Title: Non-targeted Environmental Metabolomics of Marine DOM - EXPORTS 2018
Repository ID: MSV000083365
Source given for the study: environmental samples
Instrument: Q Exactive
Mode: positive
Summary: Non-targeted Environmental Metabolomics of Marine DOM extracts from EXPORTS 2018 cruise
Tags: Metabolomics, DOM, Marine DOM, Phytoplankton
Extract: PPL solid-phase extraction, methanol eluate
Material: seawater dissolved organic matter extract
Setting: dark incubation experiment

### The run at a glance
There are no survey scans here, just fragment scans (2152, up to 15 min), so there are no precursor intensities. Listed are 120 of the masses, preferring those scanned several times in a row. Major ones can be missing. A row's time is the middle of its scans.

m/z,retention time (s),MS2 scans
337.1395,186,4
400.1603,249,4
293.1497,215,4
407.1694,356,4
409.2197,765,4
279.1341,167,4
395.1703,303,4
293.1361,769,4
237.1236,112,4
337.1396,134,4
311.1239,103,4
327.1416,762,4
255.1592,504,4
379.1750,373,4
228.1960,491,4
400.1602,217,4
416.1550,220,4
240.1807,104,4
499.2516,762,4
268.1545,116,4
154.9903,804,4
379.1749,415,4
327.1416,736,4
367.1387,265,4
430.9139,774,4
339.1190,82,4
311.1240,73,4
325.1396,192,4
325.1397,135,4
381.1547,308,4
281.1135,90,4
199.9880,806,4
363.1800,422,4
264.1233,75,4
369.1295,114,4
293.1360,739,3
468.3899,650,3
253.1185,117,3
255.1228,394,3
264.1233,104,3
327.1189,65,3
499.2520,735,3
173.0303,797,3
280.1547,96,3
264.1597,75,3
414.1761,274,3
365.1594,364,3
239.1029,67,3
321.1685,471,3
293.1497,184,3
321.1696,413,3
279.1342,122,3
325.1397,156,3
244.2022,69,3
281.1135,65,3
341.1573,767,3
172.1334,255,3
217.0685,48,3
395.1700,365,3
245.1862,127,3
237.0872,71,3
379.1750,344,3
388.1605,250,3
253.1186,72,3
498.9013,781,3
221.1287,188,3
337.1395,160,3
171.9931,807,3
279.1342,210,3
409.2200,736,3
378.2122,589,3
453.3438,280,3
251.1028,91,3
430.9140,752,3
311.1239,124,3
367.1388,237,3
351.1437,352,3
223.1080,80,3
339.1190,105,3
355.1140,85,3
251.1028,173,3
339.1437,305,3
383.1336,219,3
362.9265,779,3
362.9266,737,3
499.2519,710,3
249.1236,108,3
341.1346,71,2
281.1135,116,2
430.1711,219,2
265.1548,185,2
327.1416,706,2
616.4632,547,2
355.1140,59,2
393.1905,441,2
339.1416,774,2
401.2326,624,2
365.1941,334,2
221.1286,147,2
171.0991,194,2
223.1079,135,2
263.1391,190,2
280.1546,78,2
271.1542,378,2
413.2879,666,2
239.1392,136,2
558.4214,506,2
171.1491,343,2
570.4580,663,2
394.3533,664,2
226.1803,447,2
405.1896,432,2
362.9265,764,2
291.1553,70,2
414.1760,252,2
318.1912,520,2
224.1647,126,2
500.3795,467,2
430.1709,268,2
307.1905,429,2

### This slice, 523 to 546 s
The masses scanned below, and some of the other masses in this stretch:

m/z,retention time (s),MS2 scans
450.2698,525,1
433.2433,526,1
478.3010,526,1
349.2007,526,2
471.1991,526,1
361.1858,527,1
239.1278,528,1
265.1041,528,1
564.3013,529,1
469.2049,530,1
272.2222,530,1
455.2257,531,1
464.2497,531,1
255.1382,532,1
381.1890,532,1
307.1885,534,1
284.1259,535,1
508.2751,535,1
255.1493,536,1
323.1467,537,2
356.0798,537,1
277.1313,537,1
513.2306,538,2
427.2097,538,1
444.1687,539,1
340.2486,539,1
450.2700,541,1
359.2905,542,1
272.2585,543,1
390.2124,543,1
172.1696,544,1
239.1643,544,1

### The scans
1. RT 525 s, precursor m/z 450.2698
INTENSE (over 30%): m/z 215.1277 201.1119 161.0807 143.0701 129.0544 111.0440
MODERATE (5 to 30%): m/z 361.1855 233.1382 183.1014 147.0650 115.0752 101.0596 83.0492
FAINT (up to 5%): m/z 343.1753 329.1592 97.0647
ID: Ion C21H40NO9+, likely [M+NH4]+ of C21H36O9; structure open.
Assigned peaks:
- 83.0492 = C5H7O+
- 97.0647 = C6H9O+
- 101.0596 = C5H9O2+
- 111.0440 = C6H7O2+
- 115.0752 = C6H11O2+
- 129.0544 = C6H9O3+
- 143.0701 = C7H11O3+
- 147.0650 = C6H11O4+
- 161.0807 = C7H13O4+
- 183.1014 = C10H15O3+
- 201.1119 = C10H17O4+
- 215.1277 = C11H19O4+
- 233.1382 = C11H21O5+
- 361.1855 = C17H29O8+ loss of C4H11NO

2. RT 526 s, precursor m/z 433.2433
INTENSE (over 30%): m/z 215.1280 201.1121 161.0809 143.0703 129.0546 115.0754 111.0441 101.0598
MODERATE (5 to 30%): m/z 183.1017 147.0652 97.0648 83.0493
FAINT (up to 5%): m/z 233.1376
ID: Appears at about the same time as scan 1, and the two masses fit one molecule, C21H36O9, as [M+NH4]+ there and [M+H]+ here. So this ion is probably C21H37O9+.
Assigned peaks:
- 83.0493 = C5H7O+
- 97.0648 = C6H9O+
- 101.0598 = C5H9O2+
- 111.0441 = C6H7O2+
- 115.0754 = C6H11O2+
- 129.0546 = C6H9O3+
- 143.0703 = C7H11O3+
- 147.0652 = C6H11O4+
- 161.0809 = C7H13O4+
- 183.1017 = C10H15O3+
- 201.1121 = C10H17O4+
- 215.1280 = C11H19O4+

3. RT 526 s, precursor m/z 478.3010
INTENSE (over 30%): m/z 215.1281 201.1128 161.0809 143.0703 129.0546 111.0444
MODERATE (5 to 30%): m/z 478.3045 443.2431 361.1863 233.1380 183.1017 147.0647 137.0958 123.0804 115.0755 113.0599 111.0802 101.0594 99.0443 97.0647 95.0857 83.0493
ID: Ion C23H44NO9+, likely [M+NH4]+ of C23H40O9; structure open.
Assigned peaks:
- 83.0493 = C5H7O+
- 95.0857 = C7H11+
- 97.0647 = C6H9O+
- 99.0443 = C5H7O2+
- 101.0594 = C5H9O2+
- 111.0444 = C6H7O2+
- 111.0802 = C7H11O+
- 113.0599 = C6H9O2+
- 115.0755 = C6H11O2+
- 123.0804 = C8H11O+
- 129.0546 = C6H9O3+
- 137.0958 = C9H13O+
- 143.0703 = C7H11O3+
- 147.0647 = C6H11O4+
- 161.0809 = C7H13O4+
- 183.1017 = C10H15O3+
- 201.1128 = C10H17O4+
- 215.1281 = C11H19O4+
- 233.1380 = C11H21O5+
- 361.1863 = C17H29O8+ loss of C6H15NO
- 478.3045 = precursor

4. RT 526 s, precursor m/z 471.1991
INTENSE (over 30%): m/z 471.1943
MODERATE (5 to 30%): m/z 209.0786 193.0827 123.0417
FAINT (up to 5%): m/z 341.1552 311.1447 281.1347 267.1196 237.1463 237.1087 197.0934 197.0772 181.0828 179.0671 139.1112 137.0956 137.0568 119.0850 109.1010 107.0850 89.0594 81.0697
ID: Comes out with scan 1, and the two masses fit one molecule, C21H36O9, as [M+NH4]+ there and [M+K]+ here. Going by this scan only: Small ions: 109.1010 C8H13+, 89.0594 C4H9O2+, 81.0697 C6H9+. Possible markers: 89.0594 (polyethylene glycol unit).

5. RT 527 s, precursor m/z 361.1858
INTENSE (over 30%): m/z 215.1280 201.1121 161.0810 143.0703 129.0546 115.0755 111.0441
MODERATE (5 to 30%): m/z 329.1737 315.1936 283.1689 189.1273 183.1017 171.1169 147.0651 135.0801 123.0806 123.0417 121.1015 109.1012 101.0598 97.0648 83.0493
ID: Ion C17H29O8+, likely [M+H]+ of C17H28O8; structure open.
Assigned peaks:
- 83.0493 = C5H7O+
- 97.0648 = C6H9O+
- 101.0598 = C5H9O2+
- 109.1012 = C8H13+
- 111.0441 = C6H7O2+
- 115.0755 = C6H11O2+
- 121.1015 = C9H13+
- 123.0806 = C8H11O+
- 129.0546 = C6H9O3+
- 135.0801 = C9H11O+
- 143.0703 = C7H11O3+
- 147.0651 = C6H11O4+
- 161.0810 = C7H13O4+
- 171.1169 = C13H15+
- 183.1017 = C10H15O3+ loss of C7H14O5
- 189.1273 = C13H17O+
- 201.1121 = C10H17O4+ loss of C7H12O4
- 215.1280 = C11H19O4+ loss of C6H10O4

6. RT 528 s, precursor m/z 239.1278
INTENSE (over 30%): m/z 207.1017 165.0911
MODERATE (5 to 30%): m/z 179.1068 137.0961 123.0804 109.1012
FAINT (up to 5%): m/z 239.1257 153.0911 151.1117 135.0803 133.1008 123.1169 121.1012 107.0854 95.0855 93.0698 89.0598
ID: Ion C13H19O4+, likely [M+H]+ of C13H18O4; structure open.
Assigned peaks:
- 109.1012 = C8H13+ loss of C5H6O4
- 123.0804 = C8H11O+ loss of C5H8O3
- 137.0961 = C9H13O+ loss of C4H6O3
- 165.0911 = C10H13O2+ loss of C3H6O2
- 179.1068 = C11H15O2+ loss of C2H4O2
- 207.1017 = C12H15O3+ loss of CH4O
- 239.1257 = precursor

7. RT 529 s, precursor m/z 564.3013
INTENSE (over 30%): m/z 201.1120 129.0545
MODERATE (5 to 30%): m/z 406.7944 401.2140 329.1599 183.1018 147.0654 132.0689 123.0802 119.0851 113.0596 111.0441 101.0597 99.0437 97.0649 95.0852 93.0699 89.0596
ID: Ion C26H46NO12+, likely [M+NH4]+ of C26H42O12; structure open. Class: Carboxylic acids and derivatives.
Candidates for C26H42O12 [M+NH4]+, with the chance of each:
- O=C(O)CCCCC(=O)OCCCCOC(=O)CCCCC(=O)OCCCCOC(=O)CCCCC(=O)O (in silico), p=0.18
- not listed, p=0.82
Assigned peaks:
- 89.0596 = C4H9O2+
- 93.0699 = C7H9+
- 95.0852 = C7H11+
- 97.0649 = C6H9O+
- 99.0437 = C5H7O2+
- 101.0597 = C5H9O2+
- 111.0441 = C6H7O2+
- 113.0596 = C6H9O2+
- 119.0851 = C9H11+
- 123.0802 = C8H11O+
- 129.0545 = C6H9O3+
- 147.0654 = C6H11O4+
- 183.1018 = C10H15O3+
- 201.1120 = C10H17O4+
- 329.1599 = C16H25O7+

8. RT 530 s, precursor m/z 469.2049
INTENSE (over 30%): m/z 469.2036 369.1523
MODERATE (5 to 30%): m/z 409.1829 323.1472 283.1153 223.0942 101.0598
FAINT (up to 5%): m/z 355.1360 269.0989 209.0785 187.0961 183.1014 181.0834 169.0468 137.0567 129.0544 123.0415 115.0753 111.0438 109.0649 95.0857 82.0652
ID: Ion C21H34NaO10+, likely [M+Na]+ of C21H34O10; structure open. Class: Carboxylic acids and derivatives.
Assigned peaks:
- 101.0598 = C5H9O2+
- 111.0438 = C6H7O2+
- 123.0415 = C5H8NaO2+
- 129.0544 = C6H9O3+
- 169.0468 = C6H10NaO4+
- 187.0961 = C9H15O4+
- 209.0785 = C9H14NaO4+
- 223.0942 = C10H16NaO4+
- 269.0989 = C11H18NaO6+
- 283.1153 = C12H20NaO6+ loss of C9H14O4
- 323.1472 = C15H24NaO6+ loss of C6H10O4
- 369.1523 = C16H26NaO8+ loss of C5H8O2
- 409.1829 = C19H30NaO8+ loss of C2H4O2
- 469.2036 = precursor

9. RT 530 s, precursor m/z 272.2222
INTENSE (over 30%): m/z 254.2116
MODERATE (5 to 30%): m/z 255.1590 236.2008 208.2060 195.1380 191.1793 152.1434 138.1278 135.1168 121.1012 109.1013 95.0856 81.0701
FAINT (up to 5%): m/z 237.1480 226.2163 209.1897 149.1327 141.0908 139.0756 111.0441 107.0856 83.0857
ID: Ion C15H30NO3+, likely [M+H]+ of C15H29NO3; structure open.
Candidates for C15H29NO3 [M+H]+, with the chance of each:
- 15-amino-15-oxopentadecanoic acid, NC(=O)CCCCCCCCCCCCCC(=O)O (in silico), p=0.16
- not listed, p=0.84
Assigned peaks:
- 81.0701 = C6H9+ loss of C9H21NO3
- 83.0857 = C6H11+ loss of C9H19NO3
- 95.0856 = C7H11+ loss of C8H19NO3
- 107.0856 = C8H11+
- 109.1013 = C8H13+ loss of C7H17NO3
- 111.0441 = C6H7O2+
- 121.1012 = C9H13+
- 135.1168 = C10H15+
- 138.1278 = C9H16N+ loss of C6H14O3
- 141.0908 = C8H13O2+ loss of C7H17NO
- 149.1327 = C11H17+
- 152.1434 = C10H18N+ loss of C5H12O3
- 191.1793 = C14H23+
- 195.1380 = C12H19O2+
- 208.2060 = C14H26N+ loss of CH2O2 + H2O
- 209.1897 = C14H25O+ loss of CH5NO2
- 226.2163 = C14H28NO+ loss of CH2O2
- 236.2008 = C15H26NO+ loss of 2 H2O
- 254.2116 = C15H28NO2+ loss of H2O

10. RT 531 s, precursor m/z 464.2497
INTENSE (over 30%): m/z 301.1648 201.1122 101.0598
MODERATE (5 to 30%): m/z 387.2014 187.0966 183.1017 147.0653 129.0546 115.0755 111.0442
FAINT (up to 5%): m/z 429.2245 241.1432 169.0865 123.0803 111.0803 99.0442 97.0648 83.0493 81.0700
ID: Appears at about the same time as scan 8, and the two masses fit one molecule, C21H34O10, as [M+Na]+ there and [M+NH4]+ here. That would make the ion C21H38NO10+.
Assigned peaks:
- 97.0648 = C6H9O+
- 99.0442 = C5H7O2+
- 101.0598 = C5H9O2+
- 111.0442 = C6H7O2+
- 115.0755 = C6H11O2+
- 129.0546 = C6H9O3+
- 147.0653 = C6H11O4+
- 183.1017 = C10H15O3+
- 187.0966 = C9H15O4+
- 201.1122 = C10H17O4+
- 301.1648 = C15H25O6+ loss of C6H13NO4
- 387.2014 = C19H31O8+ loss of C2H7NO2

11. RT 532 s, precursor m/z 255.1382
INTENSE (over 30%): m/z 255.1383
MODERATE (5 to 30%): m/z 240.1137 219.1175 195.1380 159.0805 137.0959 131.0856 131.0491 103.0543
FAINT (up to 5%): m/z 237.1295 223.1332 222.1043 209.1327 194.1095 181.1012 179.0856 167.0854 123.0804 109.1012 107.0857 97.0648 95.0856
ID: Composition C17H19O2+; not identified further.
Assigned peaks:
- 95.0856 = C7H11+ loss of C10H8O2
- 97.0648 = C6H9O+ loss of C11H10O
- 103.0543 = C8H7+ loss of C9H12O2
- 107.0857 = C8H11+ loss of C9H8O2
- 109.1012 = C8H13+ loss of C9H6O2
- 123.0804 = C8H11O+ loss of C9H8O
- 131.0491 = C9H7O+ loss of C8H12O
- 131.0856 = C10H11+ loss of C7H8O2
- 137.0959 = C9H13O+ loss of C8H6O
- 159.0805 = C11H11O+ loss of C6H8O
- 167.0854 = C13H11+ loss of C4H8O2
- 179.0856 = C14H11+ loss of C3H8O2
- 181.1012 = C14H13+ loss of C3H6O2
- 194.1095 = C15H14+•
- 209.1327 = C16H17+ loss of CH2O2
- 219.1175 = C17H15+ loss of 2 H2O
- 222.1043 = C16H14O+•
- 240.1137 = C16H16O2+•
- 255.1383 = precursor

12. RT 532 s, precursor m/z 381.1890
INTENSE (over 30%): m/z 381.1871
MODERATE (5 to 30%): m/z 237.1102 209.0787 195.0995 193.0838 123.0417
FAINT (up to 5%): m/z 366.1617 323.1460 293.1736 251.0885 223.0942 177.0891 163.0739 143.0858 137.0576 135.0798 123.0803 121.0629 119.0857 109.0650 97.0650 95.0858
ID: Ion C18H30NaO7+, likely [M+Na]+ of C18H30O7; structure open.
Assigned peaks:
- 95.0858 = C7H11+
- 97.0650 = C6H9O+
- 109.0650 = C7H9O+
- 119.0857 = C9H11+
- 121.0629 = C6H10NaO+
- 123.0417 = C5H8NaO2+
- 123.0803 = C8H11O+
- 135.0798 = C9H11O+
- 137.0576 = C6H10NaO2+
- 143.0858 = C11H11+
- 163.0739 = C8H12NaO2+
- 177.0891 = C9H14NaO2+
- 193.0838 = C9H14NaO3+ loss of C9H16O4
- 195.0995 = C9H16NaO3+ loss of C9H14O4
- 209.0787 = C9H14NaO4+ loss of C9H16O3
- 223.0942 = C10H16NaO4+ loss of C8H14O3
- 237.1102 = C11H18NaO4+ loss of C7H12O3
- 251.0885 = C11H16NaO5+ loss of C7H14O2
- 323.1460 = C15H24NaO6+ loss of C3H6O
- 381.1871 = precursor

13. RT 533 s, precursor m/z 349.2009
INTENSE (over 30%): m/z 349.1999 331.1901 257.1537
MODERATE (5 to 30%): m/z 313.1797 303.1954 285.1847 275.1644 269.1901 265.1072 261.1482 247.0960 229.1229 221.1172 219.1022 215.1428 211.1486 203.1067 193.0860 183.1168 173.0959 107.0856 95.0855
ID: Composition C20H29O5+; not identified further.
Assigned peaks:
- 95.0855 = C7H11+
- 107.0856 = C8H11+
- 173.0959 = C12H13O+ loss of C8H16O4
- 183.1168 = C14H15+ loss of C6H14O5
- 193.0860 = C11H13O3+ loss of C9H16O2
- 203.1067 = C13H15O2+ loss of C7H14O3
- 211.1486 = C16H19+ loss of C4H10O5
- 215.1428 = C15H19O+ loss of C5H10O4
- 219.1022 = C13H15O3+ loss of C7H14O2
- 221.1172 = C13H17O3+ loss of C7H12O2
- 229.1229 = C15H17O2+ loss of C5H12O3
- 247.0960 = C14H15O4+ loss of C6H14O
- 257.1537 = C17H21O2+ loss of C3H8O3
- 261.1482 = C16H21O3+ loss of C4H8O2
- 265.1072 = C14H17O5+ loss of C6H12
- 269.1901 = C19H25O+ loss of CH4O4
- 275.1644 = C17H23O3+ loss of C3H6O2
- 285.1847 = C19H25O2+ loss of CH2O2 + H2O
- 303.1954 = C19H27O3+ loss of CH2O2
- 313.1797 = C20H25O3+ loss of 2 H2O
- 331.1901 = C20H27O4+ loss of H2O
- 349.1999 = precursor

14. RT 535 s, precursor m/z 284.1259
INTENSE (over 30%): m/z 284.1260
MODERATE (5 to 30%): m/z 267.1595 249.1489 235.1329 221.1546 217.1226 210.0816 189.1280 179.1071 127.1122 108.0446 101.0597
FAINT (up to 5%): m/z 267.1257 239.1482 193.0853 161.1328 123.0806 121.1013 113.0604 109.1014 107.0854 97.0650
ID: Small ions: 161.1328 C12H17+, 127.1122 C8H15O+, 123.0806 C8H11O+, 121.1013 C9H13+, 109.1014 C8H13+, 108.0446 C6H6NO+, 107.0854 C8H11+, 101.0597 C5H9O2+, 97.0650 C6H9O+.

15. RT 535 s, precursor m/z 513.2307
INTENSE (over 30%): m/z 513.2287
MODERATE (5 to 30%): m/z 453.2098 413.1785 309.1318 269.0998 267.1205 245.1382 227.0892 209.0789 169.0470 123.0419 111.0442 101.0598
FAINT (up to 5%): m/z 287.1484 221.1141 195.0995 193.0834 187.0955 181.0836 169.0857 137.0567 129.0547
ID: Ion C23H38NaO11+, likely [M+Na]+ of C23H38O11; structure open.
Assigned peaks:
- 101.0598 = C5H9O2+
- 111.0442 = C6H7O2+
- 123.0419 = C5H8NaO2+
- 129.0547 = C6H9O3+
- 137.0567 = C6H10NaO2+
- 169.0470 = C6H10NaO4+
- 169.0857 = C9H13O3+
- 181.0836 = C8H14NaO3+
- 193.0834 = C9H14NaO3+
- 195.0995 = C9H16NaO3+
- 209.0789 = C9H14NaO4+
- 221.1141 = C11H18NaO3+
- 227.0892 = C9H16NaO5+
- 245.1382 = C12H21O5+
- 267.1205 = C12H20NaO5+
- 269.0998 = C11H18NaO6+
- 287.1484 = C14H23O6+
- 309.1318 = C14H22NaO6+
- 413.1785 = C18H30NaO9+ loss of C5H8O2
- 453.2098 = C21H34NaO9+ loss of C2H4O2
- 513.2287 = precursor

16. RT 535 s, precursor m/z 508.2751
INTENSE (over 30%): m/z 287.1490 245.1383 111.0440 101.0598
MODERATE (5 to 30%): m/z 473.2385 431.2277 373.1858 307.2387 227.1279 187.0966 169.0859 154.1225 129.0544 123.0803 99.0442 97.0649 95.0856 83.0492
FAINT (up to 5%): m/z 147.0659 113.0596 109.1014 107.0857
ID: Elutes with scan 15, and together they fit one molecule, C23H38O11, as [M+Na]+ there and [M+NH4]+ here. That would make the ion C23H42NO11+.
Assigned peaks:
- 83.0492 = C5H7O+
- 95.0856 = C7H11+
- 97.0649 = C6H9O+
- 99.0442 = C5H7O2+
- 101.0598 = C5H9O2+
- 107.0857 = C8H11+
- 111.0440 = C6H7O2+
- 113.0596 = C6H9O2+
- 123.0803 = C8H11O+
- 129.0544 = C6H9O3+
- 147.0659 = C6H11O4+
- 154.1225 = C9H16NO+
- 169.0859 = C9H13O3+
- 187.0966 = C9H15O4+
- 227.1279 = C12H19O4+
- 245.1383 = C12H21O5+
- 287.1490 = C14H23O6+
- 373.1858 = C18H29O8+ loss of C5H13NO3
- 431.2277 = C21H35O9+ loss of C2H7NO2
- 473.2385 = C23H37O10+ loss of H2O + NH3

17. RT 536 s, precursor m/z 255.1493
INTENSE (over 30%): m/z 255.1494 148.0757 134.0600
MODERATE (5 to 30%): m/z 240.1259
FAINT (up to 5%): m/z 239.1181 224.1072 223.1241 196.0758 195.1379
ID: Tentatively N,N-dimethyl-4-[4-(methylamino)benzoyl]aniline, CNc1ccc(C(=O)c2ccc(N(C)C)cc2)cc1 (C16H18N2O, [M+H]+). Class: Benzene and substituted derivatives.
Candidates for C16H18N2O [M+H]+, with the chance of each:
- N,N-dimethyl-4-[4-(methylamino)benzoyl]aniline, CNc1ccc(C(=O)c2ccc(N(C)C)cc2)cc1, p=0.64
- not listed, p=0.36
Assigned peaks:
- 134.0600 = C8H8NO+ loss of C8H11N
- 148.0757 = C9H10NO+ loss of C7H9N
- 196.0758 = C13H10NO+ loss of C3H9N
- 239.1181 = C15H15N2O+ loss of CH4
- 240.1259 = C15H16N2O+•
- 255.1494 = precursor

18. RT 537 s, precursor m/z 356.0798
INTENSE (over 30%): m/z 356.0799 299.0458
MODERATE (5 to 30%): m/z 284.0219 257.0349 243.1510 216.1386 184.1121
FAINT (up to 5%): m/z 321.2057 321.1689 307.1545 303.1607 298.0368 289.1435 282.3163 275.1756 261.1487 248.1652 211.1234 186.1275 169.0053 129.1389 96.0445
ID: Candidate ion formulas, none certain: C15H18NO7S+ 0.80; C18H15ClN3O3+ 0.11. Assuming C15H18NO7S+: assigned ions: 284.0219 C11H10NO6S+, 216.1386 C14H18NO+, 186.1275 C13H16N+, 184.1121 C13H14N+, 96.0445 C5H6NO+.

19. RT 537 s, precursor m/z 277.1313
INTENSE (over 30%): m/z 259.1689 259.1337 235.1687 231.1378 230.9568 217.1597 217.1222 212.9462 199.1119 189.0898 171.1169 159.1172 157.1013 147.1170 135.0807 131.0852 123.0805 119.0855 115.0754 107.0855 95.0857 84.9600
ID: Appears at about the same time as scan 17, and together they fit one molecule, C16H18N2O, as [M+H]+ there and [M+Na]+ here. Without that clue: Small ions: 171.1169 C13H15+, 159.1172 C12H15+, 157.1013 C12H13+, 147.1170 C11H15+, 135.0807 C9H11O+, 131.0852 C10H11+, 123.0805 C8H11O+, 119.0855 C9H11+, 115.0754 C6H11O2+, 107.0855 C8H11+, 95.0857 C7H11+.

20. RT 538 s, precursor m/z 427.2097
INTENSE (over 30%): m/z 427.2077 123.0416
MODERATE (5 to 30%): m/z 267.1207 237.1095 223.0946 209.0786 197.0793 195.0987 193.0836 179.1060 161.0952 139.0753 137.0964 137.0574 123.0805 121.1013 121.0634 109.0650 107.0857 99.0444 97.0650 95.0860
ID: Tentative composition C23H32NaO6+.
Assigned peaks:
- 95.0860 = C7H11+
- 97.0650 = C6H9O+
- 99.0444 = C5H7O2+
- 107.0857 = C8H11+
- 109.0650 = C7H9O+
- 121.0634 = C6H10NaO+
- 121.1013 = C9H13+
- 123.0416 = C5H8NaO2+
- 123.0805 = C8H11O+
- 137.0574 = C6H10NaO2+
- 137.0964 = C9H13O+
- 139.0753 = C8H11O2+
- 179.1060 = C11H15O2+
- 193.0836 = C9H14NaO3+
- 195.0987 = C9H16NaO3+
- 197.0793 = C8H14NaO4+
- 209.0786 = C9H14NaO4+
- 223.0946 = C10H16NaO4+
- 237.1095 = C11H18NaO4+ loss of C12H14O2
- 267.1207 = C12H20NaO5+ loss of C11H12O
- 427.2077 = precursor

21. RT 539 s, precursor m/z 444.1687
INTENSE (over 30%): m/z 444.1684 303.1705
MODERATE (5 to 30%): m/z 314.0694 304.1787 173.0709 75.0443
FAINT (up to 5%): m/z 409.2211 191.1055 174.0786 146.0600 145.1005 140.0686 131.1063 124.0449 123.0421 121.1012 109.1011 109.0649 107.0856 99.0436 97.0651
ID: Tentative composition C23H27ClN3O4+.
Assigned peaks:
- 75.0443 = C3H7O2+
- 146.0600 = C9H8NO+
- 173.0709 = C10H9N2O+
- 174.0786 = C7H13ClN3+
- 303.1705 = C17H23N2O3+ loss of C6H4ClNO
- 304.1787 = C17H24N2O3+•
- 314.0694 = C16H13ClN3O2+ loss of C7H14O2
- 444.1684 = precursor

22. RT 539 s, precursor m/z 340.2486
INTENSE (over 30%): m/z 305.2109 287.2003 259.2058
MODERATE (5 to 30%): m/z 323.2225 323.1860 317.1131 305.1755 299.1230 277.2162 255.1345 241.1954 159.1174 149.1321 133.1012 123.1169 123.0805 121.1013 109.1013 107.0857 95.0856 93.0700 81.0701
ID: Ion C19H34NO4+, likely [M+NH4]+ of C19H30O4; structure open.
Assigned peaks:
- 81.0701 = C6H9+
- 93.0700 = C7H9+
- 95.0856 = C7H11+
- 107.0857 = C8H11+
- 109.1013 = C8H13+
- 121.1013 = C9H13+
- 123.0805 = C8H11O+
- 123.1169 = C9H15+
- 133.1012 = C10H13+
- 149.1321 = C11H17+ loss of C8H17NO4
- 159.1174 = C12H15+
- 241.1954 = C18H25+
- 259.2058 = C18H27O+
- 277.2162 = C18H29O2+ loss of CH5NO2
- 287.2003 = C19H27O2+ loss of 2 H2O + NH3
- 305.2109 = C19H29O3+ loss of H2O + NH3
- 323.2225 = C19H31O4+ loss of NH3

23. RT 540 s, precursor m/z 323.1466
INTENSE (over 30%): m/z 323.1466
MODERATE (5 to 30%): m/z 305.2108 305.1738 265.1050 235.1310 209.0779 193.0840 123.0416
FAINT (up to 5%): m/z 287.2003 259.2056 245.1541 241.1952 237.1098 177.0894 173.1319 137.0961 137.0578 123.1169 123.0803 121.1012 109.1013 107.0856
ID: Ion C15H24NaO6+, likely [M+Na]+ of C15H24O6; structure open.
Candidates for C15H24O6 [M+Na]+, with the chance of each:
- C=C(C)C1(O)C2OC(C)(C)OC2COC12COC(C)(C)O2, p=0.06
- C=CCOC1C(C2COC(C)(C)O2)OC2OC(C)(C)OC21, p=0.04
- not listed, p=0.90
Assigned peaks:
- 107.0856 = C8H11+
- 109.1013 = C8H13+
- 121.1012 = C9H13+
- 123.0416 = C5H8NaO2+
- 123.0803 = C8H11O+
- 123.1169 = C9H15+
- 137.0578 = C6H10NaO2+ loss of C9H14O4
- 137.0961 = C9H13O+ loss of C6H11NaO5
- 173.1319 = C13H17+
- 177.0894 = C9H14NaO2+ loss of C6H10O4
- 193.0840 = C9H14NaO3+ loss of C6H10O3
- 209.0779 = C9H14NaO4+ loss of C6H10O2
- 235.1310 = C12H20NaO3+ loss of C3H4O3
- 237.1098 = C11H18NaO4+ loss of C4H6O2
- 265.1050 = C12H18NaO5+ loss of C3H6O
- 323.1466 = precursor

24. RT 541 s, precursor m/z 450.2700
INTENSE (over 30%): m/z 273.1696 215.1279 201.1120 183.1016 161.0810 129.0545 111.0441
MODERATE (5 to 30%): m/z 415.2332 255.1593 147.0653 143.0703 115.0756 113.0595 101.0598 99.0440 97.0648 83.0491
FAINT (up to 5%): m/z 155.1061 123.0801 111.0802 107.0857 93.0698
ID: Ion C21H40NO9+, likely [M+NH4]+ of C21H36O9; structure open.
Assigned peaks:
- 83.0491 = C5H7O+
- 93.0698 = C7H9+
- 97.0648 = C6H9O+
- 99.0440 = C5H7O2+
- 101.0598 = C5H9O2+
- 107.0857 = C8H11+
- 111.0441 = C6H7O2+
- 111.0802 = C7H11O+
- 113.0595 = C6H9O2+
- 115.0756 = C6H11O2+
- 123.0801 = C8H11O+
- 129.0545 = C6H9O3+
- 143.0703 = C7H11O3+
- 147.0653 = C6H11O4+
- 155.1061 = C9H15O2+
- 161.0810 = C7H13O4+
- 183.1016 = C10H15O3+
- 201.1120 = C10H17O4+
- 215.1279 = C11H19O4+
- 255.1593 = C14H23O4+ loss of C7H17NO5
- 273.1696 = C14H25O5+ loss of C7H15NO4
- 415.2332 = C21H35O8+ loss of H2O + NH3

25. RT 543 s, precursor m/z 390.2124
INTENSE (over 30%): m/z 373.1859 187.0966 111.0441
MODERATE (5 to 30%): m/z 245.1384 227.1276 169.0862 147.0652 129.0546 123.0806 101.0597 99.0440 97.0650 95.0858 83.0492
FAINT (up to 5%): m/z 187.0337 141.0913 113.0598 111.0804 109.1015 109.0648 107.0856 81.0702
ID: Composition C18H32NO8+; not identified further. Class: Carboxylic acids and derivatives.
Assigned peaks:
- 83.0492 = C5H7O+
- 95.0858 = C7H11+
- 97.0650 = C6H9O+
- 99.0440 = C5H7O2+
- 101.0597 = C5H9O2+
- 109.0648 = C7H9O+
- 111.0441 = C6H7O2+
- 113.0598 = C6H9O2+
- 123.0806 = C8H11O+
- 129.0546 = C6H9O3+
- 141.0913 = C8H13O2+
- 147.0652 = C6H11O4+
- 169.0862 = C9H13O3+
- 187.0966 = C9H15O4+
- 227.1276 = C12H19O4+ loss of C6H13NO4
- 245.1384 = C12H21O5+ loss of C6H11NO3
- 373.1859 = C18H29O8+ loss of NH3

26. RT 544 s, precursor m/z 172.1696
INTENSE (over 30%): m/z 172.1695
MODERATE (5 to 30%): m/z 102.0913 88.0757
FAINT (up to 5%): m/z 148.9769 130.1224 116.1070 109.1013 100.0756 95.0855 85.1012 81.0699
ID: Ion C10H22NO+, likely [M+H]+ of C10H21NO; structure open.
Candidates for C10H21NO [M+H]+, with the chance of each:
- Decanamide, CCCCCCCCCC(N)=O, p=0.20
- not listed, p=0.80
Assigned peaks:
- 85.1012 = C6H13+ loss of C4H9NO
- 88.0757 = C4H10NO+ loss of C6H12
- 95.0855 = C7H11+
- 102.0913 = C5H12NO+ loss of C5H10
- 109.1013 = C8H13+
- 116.1070 = C6H14NO+ loss of C4H8
- 172.1695 = precursor

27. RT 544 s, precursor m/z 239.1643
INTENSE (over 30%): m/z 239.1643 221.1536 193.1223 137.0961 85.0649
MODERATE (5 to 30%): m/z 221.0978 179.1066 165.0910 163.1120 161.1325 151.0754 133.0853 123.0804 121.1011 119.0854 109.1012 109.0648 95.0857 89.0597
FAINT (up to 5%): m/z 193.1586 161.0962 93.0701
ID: Composition C14H23O3+; not identified further.
Assigned peaks:
- 85.0649 = C5H9O+ loss of C9H14O2
- 93.0701 = C7H9+ loss of C7H14O3
- 95.0857 = C7H11+ loss of C7H12O3
- 109.0648 = C7H9O+ loss of C7H14O2
- 109.1012 = C8H13+ loss of C6H10O3
- 119.0854 = C9H11+ loss of C5H12O3
- 121.1011 = C9H13+ loss of C5H10O3
- 123.0804 = C8H11O+ loss of C6H12O2
- 137.0961 = C9H13O+ loss of C5H10O2
- 151.0754 = C9H11O2+ loss of C5H12O
- 161.0962 = C11H13O+
- 161.1325 = C12H17+ loss of C2H6O3
- 163.1120 = C11H15O+ loss of C3H8O2
- 165.0910 = C10H13O2+ loss of C4H10O
- 179.1066 = C11H15O2+ loss of C3H8O
- 193.1223 = C12H17O2+ loss of C2H6O
- 193.1586 = C13H21O+ loss of CH2O2
- 221.1536 = C14H21O2+ loss of H2O
- 239.1643 = precursor

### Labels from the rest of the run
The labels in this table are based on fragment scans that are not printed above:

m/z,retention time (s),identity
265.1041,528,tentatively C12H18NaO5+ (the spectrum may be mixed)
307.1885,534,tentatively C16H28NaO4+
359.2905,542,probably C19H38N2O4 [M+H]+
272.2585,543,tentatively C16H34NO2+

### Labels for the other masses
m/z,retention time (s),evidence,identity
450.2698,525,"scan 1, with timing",probably [M+NH4]+ of the molecule that gives 433.2433 (C21H36O9)
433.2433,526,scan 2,probably C21H36O9 [M+H]+
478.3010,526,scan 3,probably C23H40O9 [M+NH4]+
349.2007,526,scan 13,C20H29O5+
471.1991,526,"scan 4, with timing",probably [M+K]+ of the molecule that gives 433.2433 (C21H36O9)
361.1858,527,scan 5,probably C17H28O8 [M+H]+
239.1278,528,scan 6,probably C13H18O4 [M+H]+
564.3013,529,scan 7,probably C26H42O12 [M+NH4]+
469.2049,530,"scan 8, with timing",probably [M+Na]+ of the molecule that gives 464.2497 (C21H34O10)
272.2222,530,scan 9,probably C15H29NO3 [M+H]+
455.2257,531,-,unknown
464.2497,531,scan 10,probably C21H34O10 [M+NH4]+
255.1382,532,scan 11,C17H19O2+
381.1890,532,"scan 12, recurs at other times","probably C18H30O7 [M+Na]+ (perhaps background, or a peak's tail)"
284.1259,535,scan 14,unknown
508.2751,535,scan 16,probably C23H38O11 [M+NH4]+
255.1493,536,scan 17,"tentatively N,N-dimethyl-4-[4-(methylamino)benzoyl]aniline, C16H18N2O [M+H]+, usually a lab contaminant"
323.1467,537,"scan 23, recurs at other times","probably C15H24O6 [M+Na]+ (perhaps background, or a peak's tail)"
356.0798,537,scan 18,unknown
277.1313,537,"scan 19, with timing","probably [M+Na]+ of the molecule that gives 255.1493 (C16H18N2O), usually a lab contaminant"
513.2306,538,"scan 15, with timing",probably [M+Na]+ of the molecule that gives 508.2751 (C23H38O11)
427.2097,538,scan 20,tentatively C23H32NaO6+
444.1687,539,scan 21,tentatively C23H27ClN3O4+
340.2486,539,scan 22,probably C19H30O4 [M+NH4]+
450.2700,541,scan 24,probably C21H36O9 [M+NH4]+
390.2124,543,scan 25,C18H32NO8+
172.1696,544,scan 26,probably C10H21NO [M+H]+
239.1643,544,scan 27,C14H23O3+

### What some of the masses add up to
- At 526 s, 3 masses probably come from one molecule, C21H36O9: 433.2433 [M+H]+, 450.2698 [M+NH4]+ and 471.1991 [M+K]+.
- At 531 s, 2 masses probably come from one molecule, C21H34O10: 464.2497 [M+NH4]+ and 469.2049 [M+Na]+.
- At 535 s, 2 masses probably come from one molecule, C23H38O11: 508.2751 [M+NH4]+ and 513.2306 [M+Na]+.
- At 536 s, 2 masses probably come from one molecule, tentatively N,N-dimethyl-4-[4-(methylamino)benzoyl]aniline (C16H18N2O), usually a lab contaminant: 255.1493 [M+H]+ and 277.1313 [M+Na]+.